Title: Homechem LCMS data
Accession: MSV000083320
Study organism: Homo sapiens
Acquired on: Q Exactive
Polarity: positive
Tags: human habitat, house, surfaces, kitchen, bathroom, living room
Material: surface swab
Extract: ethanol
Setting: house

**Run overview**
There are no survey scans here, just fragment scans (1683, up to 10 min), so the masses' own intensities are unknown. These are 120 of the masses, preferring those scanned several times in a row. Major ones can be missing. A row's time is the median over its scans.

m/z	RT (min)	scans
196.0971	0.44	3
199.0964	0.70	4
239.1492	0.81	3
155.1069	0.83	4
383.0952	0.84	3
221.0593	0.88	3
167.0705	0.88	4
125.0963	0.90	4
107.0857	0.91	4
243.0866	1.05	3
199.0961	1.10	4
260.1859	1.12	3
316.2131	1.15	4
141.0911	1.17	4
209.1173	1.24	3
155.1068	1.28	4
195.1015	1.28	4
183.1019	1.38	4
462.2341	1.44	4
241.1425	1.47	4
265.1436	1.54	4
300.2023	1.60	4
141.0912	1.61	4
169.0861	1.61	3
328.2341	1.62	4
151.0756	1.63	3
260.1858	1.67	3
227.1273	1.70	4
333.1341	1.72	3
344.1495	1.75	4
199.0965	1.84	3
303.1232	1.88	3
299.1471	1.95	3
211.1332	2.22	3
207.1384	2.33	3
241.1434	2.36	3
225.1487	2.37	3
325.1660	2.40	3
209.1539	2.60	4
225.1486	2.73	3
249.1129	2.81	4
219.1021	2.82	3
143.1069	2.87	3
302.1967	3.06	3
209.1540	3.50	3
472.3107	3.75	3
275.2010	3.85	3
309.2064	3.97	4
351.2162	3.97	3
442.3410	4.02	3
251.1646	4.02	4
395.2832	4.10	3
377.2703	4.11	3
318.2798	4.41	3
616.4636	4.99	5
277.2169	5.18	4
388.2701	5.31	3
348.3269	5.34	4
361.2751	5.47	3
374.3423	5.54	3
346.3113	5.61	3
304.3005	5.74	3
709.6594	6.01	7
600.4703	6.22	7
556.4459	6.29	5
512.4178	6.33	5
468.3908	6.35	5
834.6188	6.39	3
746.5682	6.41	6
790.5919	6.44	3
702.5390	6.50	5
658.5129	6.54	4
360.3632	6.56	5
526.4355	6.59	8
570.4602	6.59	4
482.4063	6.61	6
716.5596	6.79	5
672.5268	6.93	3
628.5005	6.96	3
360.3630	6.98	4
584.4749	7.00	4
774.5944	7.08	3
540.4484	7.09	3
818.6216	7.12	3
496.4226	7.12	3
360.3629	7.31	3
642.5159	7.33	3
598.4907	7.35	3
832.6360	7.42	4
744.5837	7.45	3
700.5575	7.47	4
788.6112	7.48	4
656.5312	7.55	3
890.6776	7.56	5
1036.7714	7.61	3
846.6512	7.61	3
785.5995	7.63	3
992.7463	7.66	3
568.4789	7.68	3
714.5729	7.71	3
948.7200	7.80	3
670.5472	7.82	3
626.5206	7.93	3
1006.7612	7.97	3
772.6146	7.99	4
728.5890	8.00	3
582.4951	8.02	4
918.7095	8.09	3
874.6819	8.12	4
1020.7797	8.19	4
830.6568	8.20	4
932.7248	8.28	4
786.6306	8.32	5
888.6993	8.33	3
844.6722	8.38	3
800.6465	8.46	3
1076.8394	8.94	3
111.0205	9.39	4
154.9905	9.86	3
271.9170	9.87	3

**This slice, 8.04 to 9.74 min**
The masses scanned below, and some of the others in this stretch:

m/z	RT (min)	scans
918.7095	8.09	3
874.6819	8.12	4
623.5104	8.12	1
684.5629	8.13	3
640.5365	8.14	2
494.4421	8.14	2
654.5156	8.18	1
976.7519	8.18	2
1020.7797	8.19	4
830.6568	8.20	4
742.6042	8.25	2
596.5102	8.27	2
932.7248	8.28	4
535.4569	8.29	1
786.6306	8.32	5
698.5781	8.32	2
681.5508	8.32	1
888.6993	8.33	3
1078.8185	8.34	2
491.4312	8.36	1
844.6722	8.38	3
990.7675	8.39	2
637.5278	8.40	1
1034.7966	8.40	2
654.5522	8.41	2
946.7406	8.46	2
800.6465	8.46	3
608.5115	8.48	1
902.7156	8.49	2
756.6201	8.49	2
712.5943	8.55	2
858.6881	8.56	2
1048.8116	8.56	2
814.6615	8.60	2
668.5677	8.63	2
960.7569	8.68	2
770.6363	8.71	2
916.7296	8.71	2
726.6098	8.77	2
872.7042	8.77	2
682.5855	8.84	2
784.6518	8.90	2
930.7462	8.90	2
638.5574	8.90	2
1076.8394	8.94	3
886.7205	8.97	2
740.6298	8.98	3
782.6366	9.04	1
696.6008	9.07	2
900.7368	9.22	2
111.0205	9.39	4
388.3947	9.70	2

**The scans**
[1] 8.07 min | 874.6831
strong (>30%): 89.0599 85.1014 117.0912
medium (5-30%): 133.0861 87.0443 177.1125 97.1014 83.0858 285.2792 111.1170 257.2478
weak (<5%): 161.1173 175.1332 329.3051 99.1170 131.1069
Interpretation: Likely formula C45H92O14 ([M+NH4]+, ion C45H96NO14+).
Assigned peaks: 329.3051 = C20H41O3+; 285.2792 = C18H37O2+; 257.2478 = C16H33O2+; 177.1125 = C8H17O4+; 175.1332 = C9H19O3+; 161.1173 = C8H17O3+; 133.0861 = C6H13O3+; 131.1069 = C7H15O2+; 117.0912 = C6H13O2+; 111.1170 = C8H15+; 99.1170 = C7H15+; 97.1014 = C7H13+; 89.0599 = C4H9O2+; 87.0443 = C4H7O2+; 85.1014 = C6H13+; 83.0858 = C6H11+

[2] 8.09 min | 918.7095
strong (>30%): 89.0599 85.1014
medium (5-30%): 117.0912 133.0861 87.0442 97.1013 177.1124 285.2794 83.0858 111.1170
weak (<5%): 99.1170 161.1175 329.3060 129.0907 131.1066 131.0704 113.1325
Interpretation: Small ions: 133.0861 C6H13O3+, 117.0912 C6H13O2+, 111.1170 C8H15+, 97.1013 C7H13+, 89.0599 C4H9O2+, 87.0442 C4H7O2+, 85.1014 C6H13+, 83.0858 C6H11+.

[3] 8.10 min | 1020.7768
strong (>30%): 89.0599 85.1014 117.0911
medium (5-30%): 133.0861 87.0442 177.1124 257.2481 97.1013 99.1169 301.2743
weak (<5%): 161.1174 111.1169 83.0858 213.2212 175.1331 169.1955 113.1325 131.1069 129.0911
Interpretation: Likely formula C52H106O17 ([M+NH4]+, ion C52H110NO17+).
Assigned peaks: 301.2743 = C18H37O3+; 257.2481 = C16H33O2+; 213.2212 = C14H29O+; 177.1124 = C8H17O4+; 161.1174 = C8H17O3+; 133.0861 = C6H13O3+; 117.0911 = C6H13O2+; 111.1169 = C8H15+; 99.1169 = C7H15+; 97.1013 = C7H13+; 89.0599 = C4H9O2+; 87.0442 = C4H7O2+; 85.1014 = C6H13+; 83.0858 = C6H11+

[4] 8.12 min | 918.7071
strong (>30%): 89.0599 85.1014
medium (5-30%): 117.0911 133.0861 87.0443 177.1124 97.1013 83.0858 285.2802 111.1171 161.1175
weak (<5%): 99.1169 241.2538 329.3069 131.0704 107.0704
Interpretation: Small ions: 161.1175 C8H17O3+, 133.0861 C6H13O3+, 117.0911 C6H13O2+, 111.1171 C8H15+, 97.1013 C7H13+, 89.0599 C4H9O2+, 87.0443 C4H7O2+, 85.1014 C6H13+, 83.0858 C6H11+.

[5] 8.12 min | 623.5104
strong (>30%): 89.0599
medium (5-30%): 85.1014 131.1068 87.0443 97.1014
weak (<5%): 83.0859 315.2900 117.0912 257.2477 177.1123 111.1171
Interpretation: The ion is C34H71O9+. Likely class: Organooxygen compounds.
Assigned peaks: 131.1068 = C7H15O2+; 97.1014 = C7H13+; 87.0443 = C4H7O2+; 85.1014 = C6H13+; 83.0859 = C6H11+

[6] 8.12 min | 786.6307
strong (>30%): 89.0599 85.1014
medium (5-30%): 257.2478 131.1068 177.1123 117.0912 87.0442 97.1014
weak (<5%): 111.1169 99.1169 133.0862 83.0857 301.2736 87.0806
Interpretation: [M+NH4]+ of C41H84O12; a weak lead is CCCCCCCCCCCCCCOCC(C)OCC(C)OCC(C)OCC(C)OCC(C)OCCOCCOCCOCCOCCOCCO or something close to it. Likely class: Organooxygen compounds.
Assigned peaks: 257.2478 = C16H33O2+; 131.1068 = C7H15O2+; 117.0912 = C6H13O2+; 111.1169 = C8H15+; 99.1169 = C7H15+; 97.1014 = C7H13+; 87.0442 = C4H7O2+; 85.1014 = C6H13+
Chance of each structure for C41H84O12 [M+NH4]+: CCCCCCCCCCCCCCOCC(C)OCC(C)OCC(C)OCC(C)OCC(C)OCCOCCOCCOCCOCCOCCO: 0.12; other: 0.88

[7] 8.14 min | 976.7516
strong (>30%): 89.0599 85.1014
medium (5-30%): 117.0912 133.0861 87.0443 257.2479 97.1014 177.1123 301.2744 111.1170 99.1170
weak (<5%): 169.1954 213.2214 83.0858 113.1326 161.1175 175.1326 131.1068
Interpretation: Small ions: 133.0861 C6H13O3+, 117.0912 C6H13O2+, 111.1170 C8H15+, 99.1170 C7H15+, 97.1014 C7H13+, 89.0599 C4H9O2+, 87.0443 C4H7O2+, 85.1014 C6H13+.

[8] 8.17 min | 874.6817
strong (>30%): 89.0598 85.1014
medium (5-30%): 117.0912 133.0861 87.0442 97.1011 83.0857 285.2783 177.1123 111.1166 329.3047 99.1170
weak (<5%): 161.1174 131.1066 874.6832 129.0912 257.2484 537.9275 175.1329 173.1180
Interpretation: Likely formula C45H92O14 ([M+NH4]+, ion C45H96NO14+).
Assigned peaks: 874.6832 = precursor; 329.3047 = C20H41O3+; 285.2783 = C18H37O2+; 177.1123 = C8H17O4+; 161.1174 = C8H17O3+; 133.0861 = C6H13O3+; 131.1066 = C7H15O2+; 117.0912 = C6H13O2+; 111.1166 = C8H15+; 99.1170 = C7H15+; 97.1011 = C7H13+; 89.0598 = C4H9O2+; 87.0442 = C4H7O2+; 85.1014 = C6H13+; 83.0857 = C6H11+
Chance of each structure for C45H92O14 [M+NH4]+: CCCCCCCCCCCCCCOCCOCCOCCOCC(C)OCC(C)OCC(C)OCC(C)OCC(C)OCCOCCOCCOCCOCCO (in silico): 0.09; CCCCCCCCCCCCCCOCCOCCOCC(C)OCC(C)OCC(C)OCC(C)OCC(C)OCCOCCOCCOCCOCCOCCO (in silico): 0.03; other: 0.88

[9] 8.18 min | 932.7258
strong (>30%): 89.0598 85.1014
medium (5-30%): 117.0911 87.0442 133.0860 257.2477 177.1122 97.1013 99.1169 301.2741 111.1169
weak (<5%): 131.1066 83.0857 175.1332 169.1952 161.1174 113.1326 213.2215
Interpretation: Likely formula C48H98O15 ([M+NH4]+, ion C48H102NO15+).
Assigned peaks: 301.2741 = C18H37O3+; 257.2477 = C16H33O2+; 177.1122 = C8H17O4+; 133.0860 = C6H13O3+; 131.1066 = C7H15O2+; 117.0911 = C6H13O2+; 111.1169 = C8H15+; 99.1169 = C7H15+; 97.1013 = C7H13+; 89.0598 = C4H9O2+; 87.0442 = C4H7O2+; 85.1014 = C6H13+; 83.0857 = C6H11+

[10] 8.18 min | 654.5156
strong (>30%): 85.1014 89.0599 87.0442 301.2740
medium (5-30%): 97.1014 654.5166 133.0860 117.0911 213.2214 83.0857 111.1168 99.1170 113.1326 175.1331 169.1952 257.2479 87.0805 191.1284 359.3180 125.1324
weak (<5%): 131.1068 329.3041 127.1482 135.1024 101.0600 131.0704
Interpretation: Likely formula C34H68O10 ([M+NH4]+, ion C34H72NO10+).
Assigned peaks: 654.5166 = precursor; 301.2740 = C18H37O3+; 257.2479 = C16H33O2+; 213.2214 = C14H29O+; 191.1284 = C9H19O4+; 175.1331 = C9H19O3+; 169.1952 = C12H25+; 131.1068 = C7H15O2+; 127.1482 = C9H19+; 125.1324 = C9H17+; 117.0911 = C6H13O2+; 113.1326 = C8H17+; 111.1168 = C8H15+; 99.1170 = C7H15+; 97.1014 = C7H13+; 87.0805 = C5H11O+; 87.0442 = C4H7O2+; 85.1014 = C6H13+; 83.0857 = C6H11+

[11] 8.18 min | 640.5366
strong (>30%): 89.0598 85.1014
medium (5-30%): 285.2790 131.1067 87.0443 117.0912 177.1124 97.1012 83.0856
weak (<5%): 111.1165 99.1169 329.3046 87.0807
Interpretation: Likely formula C34H70O9 ([M+NH4]+, ion C34H74NO9+).
Assigned peaks: 329.3046 = C20H41O3+; 285.2790 = C18H37O2+; 131.1067 = C7H15O2+; 117.0912 = C6H13O2+; 111.1165 = C8H15+; 99.1169 = C7H15+; 97.1012 = C7H13+; 87.0443 = C4H7O2+; 85.1014 = C6H13+; 83.0856 = C6H11+
Chance of each structure for C34H70O9 [M+NH4]+: CCCCCCCCCCCCOCC(C)OCC(C)OCC(C)OCC(C)OCC(C)OCC(C)OCCOCCO: 0.10; other: 0.90

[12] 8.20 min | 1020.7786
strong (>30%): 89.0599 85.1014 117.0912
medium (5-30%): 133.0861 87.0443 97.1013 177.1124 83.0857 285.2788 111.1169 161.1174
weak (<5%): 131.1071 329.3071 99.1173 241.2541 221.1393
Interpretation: Likely formula C52H106O17 ([M+NH4]+, ion C52H110NO17+).
Assigned peaks: 285.2788 = C18H37O2+; 177.1124 = C8H17O4+; 161.1174 = C8H17O3+; 133.0861 = C6H13O3+; 117.0912 = C6H13O2+; 111.1169 = C8H15+; 97.1013 = C7H13+; 89.0599 = C4H9O2+; 87.0443 = C4H7O2+; 85.1014 = C6H13+; 83.0857 = C6H11+

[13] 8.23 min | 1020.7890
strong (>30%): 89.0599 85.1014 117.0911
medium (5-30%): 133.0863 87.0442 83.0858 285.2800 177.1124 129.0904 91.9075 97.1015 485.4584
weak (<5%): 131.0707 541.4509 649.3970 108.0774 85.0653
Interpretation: Small ions: 133.0863 C6H13O3+, 117.0911 C6H13O2+, 97.1015 C7H13+, 89.0599 C4H9O2+, 87.0442 C4H7O2+, 85.1014 C6H13+, 83.0858 C6H11+.

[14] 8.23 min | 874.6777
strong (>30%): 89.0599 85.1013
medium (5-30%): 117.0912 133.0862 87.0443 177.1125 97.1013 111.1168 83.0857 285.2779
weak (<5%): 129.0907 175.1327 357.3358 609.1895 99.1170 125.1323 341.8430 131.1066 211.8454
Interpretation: Small ions: 133.0862 C6H13O3+, 117.0912 C6H13O2+, 111.1168 C8H15+, 97.1013 C7H13+, 89.0599 C4H9O2+, 87.0443 C4H7O2+, 85.1013 C6H13+, 83.0857 C6H11+.

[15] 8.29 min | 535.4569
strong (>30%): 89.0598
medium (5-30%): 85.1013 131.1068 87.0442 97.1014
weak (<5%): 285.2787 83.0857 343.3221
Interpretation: The ion is C30H63O7+. This ion alone may not settle the call.
Assigned peaks: 343.3221 = C21H43O3+; 285.2787 = C18H37O2+; 131.1068 = C7H15O2+; 97.1014 = C7H13+; 87.0442 = C4H7O2+; 85.1013 = C6H13+; 83.0857 = C6H11+

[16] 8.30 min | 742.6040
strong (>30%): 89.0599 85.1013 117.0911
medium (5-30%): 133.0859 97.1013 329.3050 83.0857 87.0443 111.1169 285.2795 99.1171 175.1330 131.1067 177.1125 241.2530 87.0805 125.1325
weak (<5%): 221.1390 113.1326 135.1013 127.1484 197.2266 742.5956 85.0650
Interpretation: Likely formula C39H80O11 ([M+NH4]+, ion C39H84NO11+).
Assigned peaks: 329.3050 = C20H41O3+; 285.2795 = C18H37O2+; 241.2530 = C16H33O+; 175.1330 = C9H19O3+; 135.1013 = C6H15O3+; 131.1067 = C7H15O2+; 125.1325 = C9H17+; 117.0911 = C6H13O2+; 113.1326 = C8H17+; 111.1169 = C8H15+; 99.1171 = C7H15+; 97.1013 = C7H13+; 87.0805 = C5H11O+; 87.0443 = C4H7O2+; 85.1013 = C6H13+; 83.0857 = C6H11+

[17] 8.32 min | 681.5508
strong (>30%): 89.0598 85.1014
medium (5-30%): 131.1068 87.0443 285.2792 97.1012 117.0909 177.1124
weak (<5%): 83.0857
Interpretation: Best ion formula, uncertain: C37H77O10+. This ion alone may not settle the call.
Assigned peaks: 285.2792 = C18H37O2+; 131.1068 = C7H15O2+; 117.0909 = C6H13O2+; 97.1012 = C7H13+; 87.0443 = C4H7O2+; 85.1014 = C6H13+

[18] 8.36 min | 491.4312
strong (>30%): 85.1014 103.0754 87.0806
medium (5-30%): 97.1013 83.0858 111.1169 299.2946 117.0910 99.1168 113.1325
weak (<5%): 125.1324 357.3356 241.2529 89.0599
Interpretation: Likely formula C28H58O6 ([M+H]+, ion C28H59O6+).
Assigned peaks: 299.2946 = C19H39O2+; 125.1324 = C9H17+; 117.0910 = C6H13O2+; 113.1325 = C8H17+; 111.1169 = C8H15+; 103.0754 = C5H11O2+; 99.1168 = C7H15+; 97.1013 = C7H13+; 87.0806 = C5H11O+; 85.1014 = C6H13+; 83.0858 = C6H11+

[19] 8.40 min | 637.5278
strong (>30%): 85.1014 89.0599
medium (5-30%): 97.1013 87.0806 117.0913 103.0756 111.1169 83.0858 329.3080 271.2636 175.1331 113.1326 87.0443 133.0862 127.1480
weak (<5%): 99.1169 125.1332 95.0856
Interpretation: Best ion formula, uncertain: C35H73O9+. This ion alone may not settle the call.
Assigned peaks: 271.2636 = C17H35O2+; 175.1331 = C9H19O3+; 127.1480 = C9H19+; 117.0913 = C6H13O2+; 113.1326 = C8H17+; 111.1169 = C8H15+; 103.0756 = C5H11O2+; 99.1169 = C7H15+; 97.1013 = C7H13+; 87.0806 = C5H11O+; 87.0443 = C4H7O2+; 85.1014 = C6H13+; 83.0858 = C6H11+

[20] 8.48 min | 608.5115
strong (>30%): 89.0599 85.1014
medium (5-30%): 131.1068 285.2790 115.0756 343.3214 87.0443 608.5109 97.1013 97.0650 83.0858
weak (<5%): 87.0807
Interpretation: Candidate ion formulas, none certain: C33H70NO8+ 0.50. The first would be C33H66O8 as [M+NH4]+. If C33H70NO8+: assigned ions: 343.3214 C21H43O3+, 285.2790 C18H37O2+, 131.1068 C7H15O2+, 115.0756 C6H11O2+, 97.1013 C7H13+, 97.0650 C6H9O+, 87.0443 C4H7O2+, 85.1014 C6H13+, 83.0858 C6H11+.

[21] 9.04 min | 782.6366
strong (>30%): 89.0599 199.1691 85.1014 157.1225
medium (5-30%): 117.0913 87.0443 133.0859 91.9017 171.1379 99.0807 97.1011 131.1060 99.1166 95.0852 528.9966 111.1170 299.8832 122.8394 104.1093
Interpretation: Small ions: 171.1379 C10H19O2+, 157.1225 C9H17O2+, 133.0859 C6H13O3+, 117.0913 C6H13O2+, 111.1170 C8H15+, 99.1166 C7H15+, 99.0807 C6H11O+, 97.1011 C7H13+, 95.0852 C7H11+, 89.0599 C4H9O2+, 87.0443 C4H7O2+, 85.1014 C6H13+.

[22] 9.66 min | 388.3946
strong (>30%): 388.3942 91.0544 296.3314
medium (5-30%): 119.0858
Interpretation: The ion is C27H50N+.
Assigned peaks: 388.3942 = precursor; 296.3314 = C20H42N+; 119.0858 = C9H11+; 91.0544 = C7H7+

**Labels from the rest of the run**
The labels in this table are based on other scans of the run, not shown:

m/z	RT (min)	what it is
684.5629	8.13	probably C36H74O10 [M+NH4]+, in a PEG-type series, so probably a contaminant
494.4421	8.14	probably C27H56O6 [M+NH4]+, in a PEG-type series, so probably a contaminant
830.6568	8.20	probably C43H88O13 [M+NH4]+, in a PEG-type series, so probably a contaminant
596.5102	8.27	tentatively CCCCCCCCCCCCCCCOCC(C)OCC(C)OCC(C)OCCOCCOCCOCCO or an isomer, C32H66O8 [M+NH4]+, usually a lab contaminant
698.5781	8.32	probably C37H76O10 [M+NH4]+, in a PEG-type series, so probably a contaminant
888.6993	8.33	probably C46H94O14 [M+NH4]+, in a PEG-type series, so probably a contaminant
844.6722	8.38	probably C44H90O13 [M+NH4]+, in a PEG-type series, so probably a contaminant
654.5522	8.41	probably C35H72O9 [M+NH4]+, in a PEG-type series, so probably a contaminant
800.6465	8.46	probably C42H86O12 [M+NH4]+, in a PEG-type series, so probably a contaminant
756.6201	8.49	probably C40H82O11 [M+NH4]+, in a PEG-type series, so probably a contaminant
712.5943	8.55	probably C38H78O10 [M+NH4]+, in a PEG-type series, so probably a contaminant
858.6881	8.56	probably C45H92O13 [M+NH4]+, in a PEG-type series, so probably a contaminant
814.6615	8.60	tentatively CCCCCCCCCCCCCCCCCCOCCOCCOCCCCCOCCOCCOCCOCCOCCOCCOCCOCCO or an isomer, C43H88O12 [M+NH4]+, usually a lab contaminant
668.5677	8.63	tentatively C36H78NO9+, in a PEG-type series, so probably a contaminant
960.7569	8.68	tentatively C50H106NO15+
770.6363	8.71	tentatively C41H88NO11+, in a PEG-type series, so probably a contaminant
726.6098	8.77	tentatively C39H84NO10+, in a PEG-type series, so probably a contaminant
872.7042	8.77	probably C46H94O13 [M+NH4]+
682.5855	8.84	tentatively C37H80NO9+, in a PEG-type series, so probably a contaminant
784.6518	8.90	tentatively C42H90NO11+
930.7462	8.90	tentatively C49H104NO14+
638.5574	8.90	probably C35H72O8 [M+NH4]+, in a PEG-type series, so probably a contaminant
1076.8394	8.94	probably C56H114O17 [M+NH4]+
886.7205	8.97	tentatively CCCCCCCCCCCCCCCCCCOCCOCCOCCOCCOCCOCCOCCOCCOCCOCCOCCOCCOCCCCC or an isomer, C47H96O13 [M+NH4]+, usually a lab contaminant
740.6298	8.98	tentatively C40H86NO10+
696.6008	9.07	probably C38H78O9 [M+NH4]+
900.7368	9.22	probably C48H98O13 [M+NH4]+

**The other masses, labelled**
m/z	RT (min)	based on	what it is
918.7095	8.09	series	likely a PEG-type polymer or detergent, one of a series with steps of C2H4O
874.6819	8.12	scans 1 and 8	probably C45H92O14 [M+NH4]+, in a PEG-type series, so probably a contaminant
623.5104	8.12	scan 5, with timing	probably [M+H]+ of the molecule that gives 640.5365 (C34H70O9), in a PEG-type series, so probably a contaminant
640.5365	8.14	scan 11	probably C34H70O9 [M+NH4]+, in a PEG-type series, so probably a contaminant
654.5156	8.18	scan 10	probably C34H68O10 [M+NH4]+
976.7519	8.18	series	likely a PEG-type polymer or detergent, one of a series with steps of C2H4O
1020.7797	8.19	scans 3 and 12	probably C52H106O17 [M+NH4]+, in a PEG-type series, so probably a contaminant
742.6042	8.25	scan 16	probably C39H80O11 [M+NH4]+, in a PEG-type series, so probably a contaminant
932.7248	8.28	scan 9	probably C48H98O15 [M+NH4]+, in a PEG-type series, so probably a contaminant
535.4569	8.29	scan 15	probably C30H63O7+, in a PEG-type series, so probably a contaminant
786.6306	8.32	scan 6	tentatively CCCCCCCCCCCCCCOCC(C)OCC(C)OCC(C)OCC(C)OCC(C)OCCOCCOCCOCCOCCOCCO or an isomer, C41H84O12 [M+NH4]+, usually a lab contaminant
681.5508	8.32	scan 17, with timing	probably [M+H]+ of the molecule that gives 698.5781 (C37H76O10), in a PEG-type series, so probably a contaminant
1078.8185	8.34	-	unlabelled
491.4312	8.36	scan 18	probably C28H58O6 [M+H]+, in a PEG-type series, so probably a contaminant
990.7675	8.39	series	likely a PEG-type polymer or detergent, one of a series with steps of C2H4O
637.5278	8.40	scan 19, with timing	probably [M+H]+ of the molecule that gives 654.5522 (C35H72O9), in a PEG-type series, so probably a contaminant
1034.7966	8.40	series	likely a PEG-type polymer or detergent, one of a series with steps of C2H4O
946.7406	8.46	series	likely a PEG-type polymer or detergent, one of a series with steps of C2H4O
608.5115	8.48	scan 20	unlabelled
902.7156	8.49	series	likely a PEG-type polymer or detergent, one of a series with steps of C2H4O
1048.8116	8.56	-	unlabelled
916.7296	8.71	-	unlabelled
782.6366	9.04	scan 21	unlabelled
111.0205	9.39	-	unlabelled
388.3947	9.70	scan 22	C27H50N+

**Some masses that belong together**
- At 8.14 min, 2 masses probably come from one molecule, C34H70O9, in a PEG-type series, so probably a contaminant: 640.5365 [M+NH4]+ and 623.5104 [M+H]+.
- At 8.32 min, 2 masses probably come from one molecule, C37H76O10, in a PEG-type series, so probably a contaminant: 698.5781 [M+NH4]+ and 681.5508 [M+H]+.
- At 8.41 min, 2 masses probably come from one molecule, C35H72O9, in a PEG-type series, so probably a contaminant: 654.5522 [M+NH4]+ and 637.5278 [M+H]+.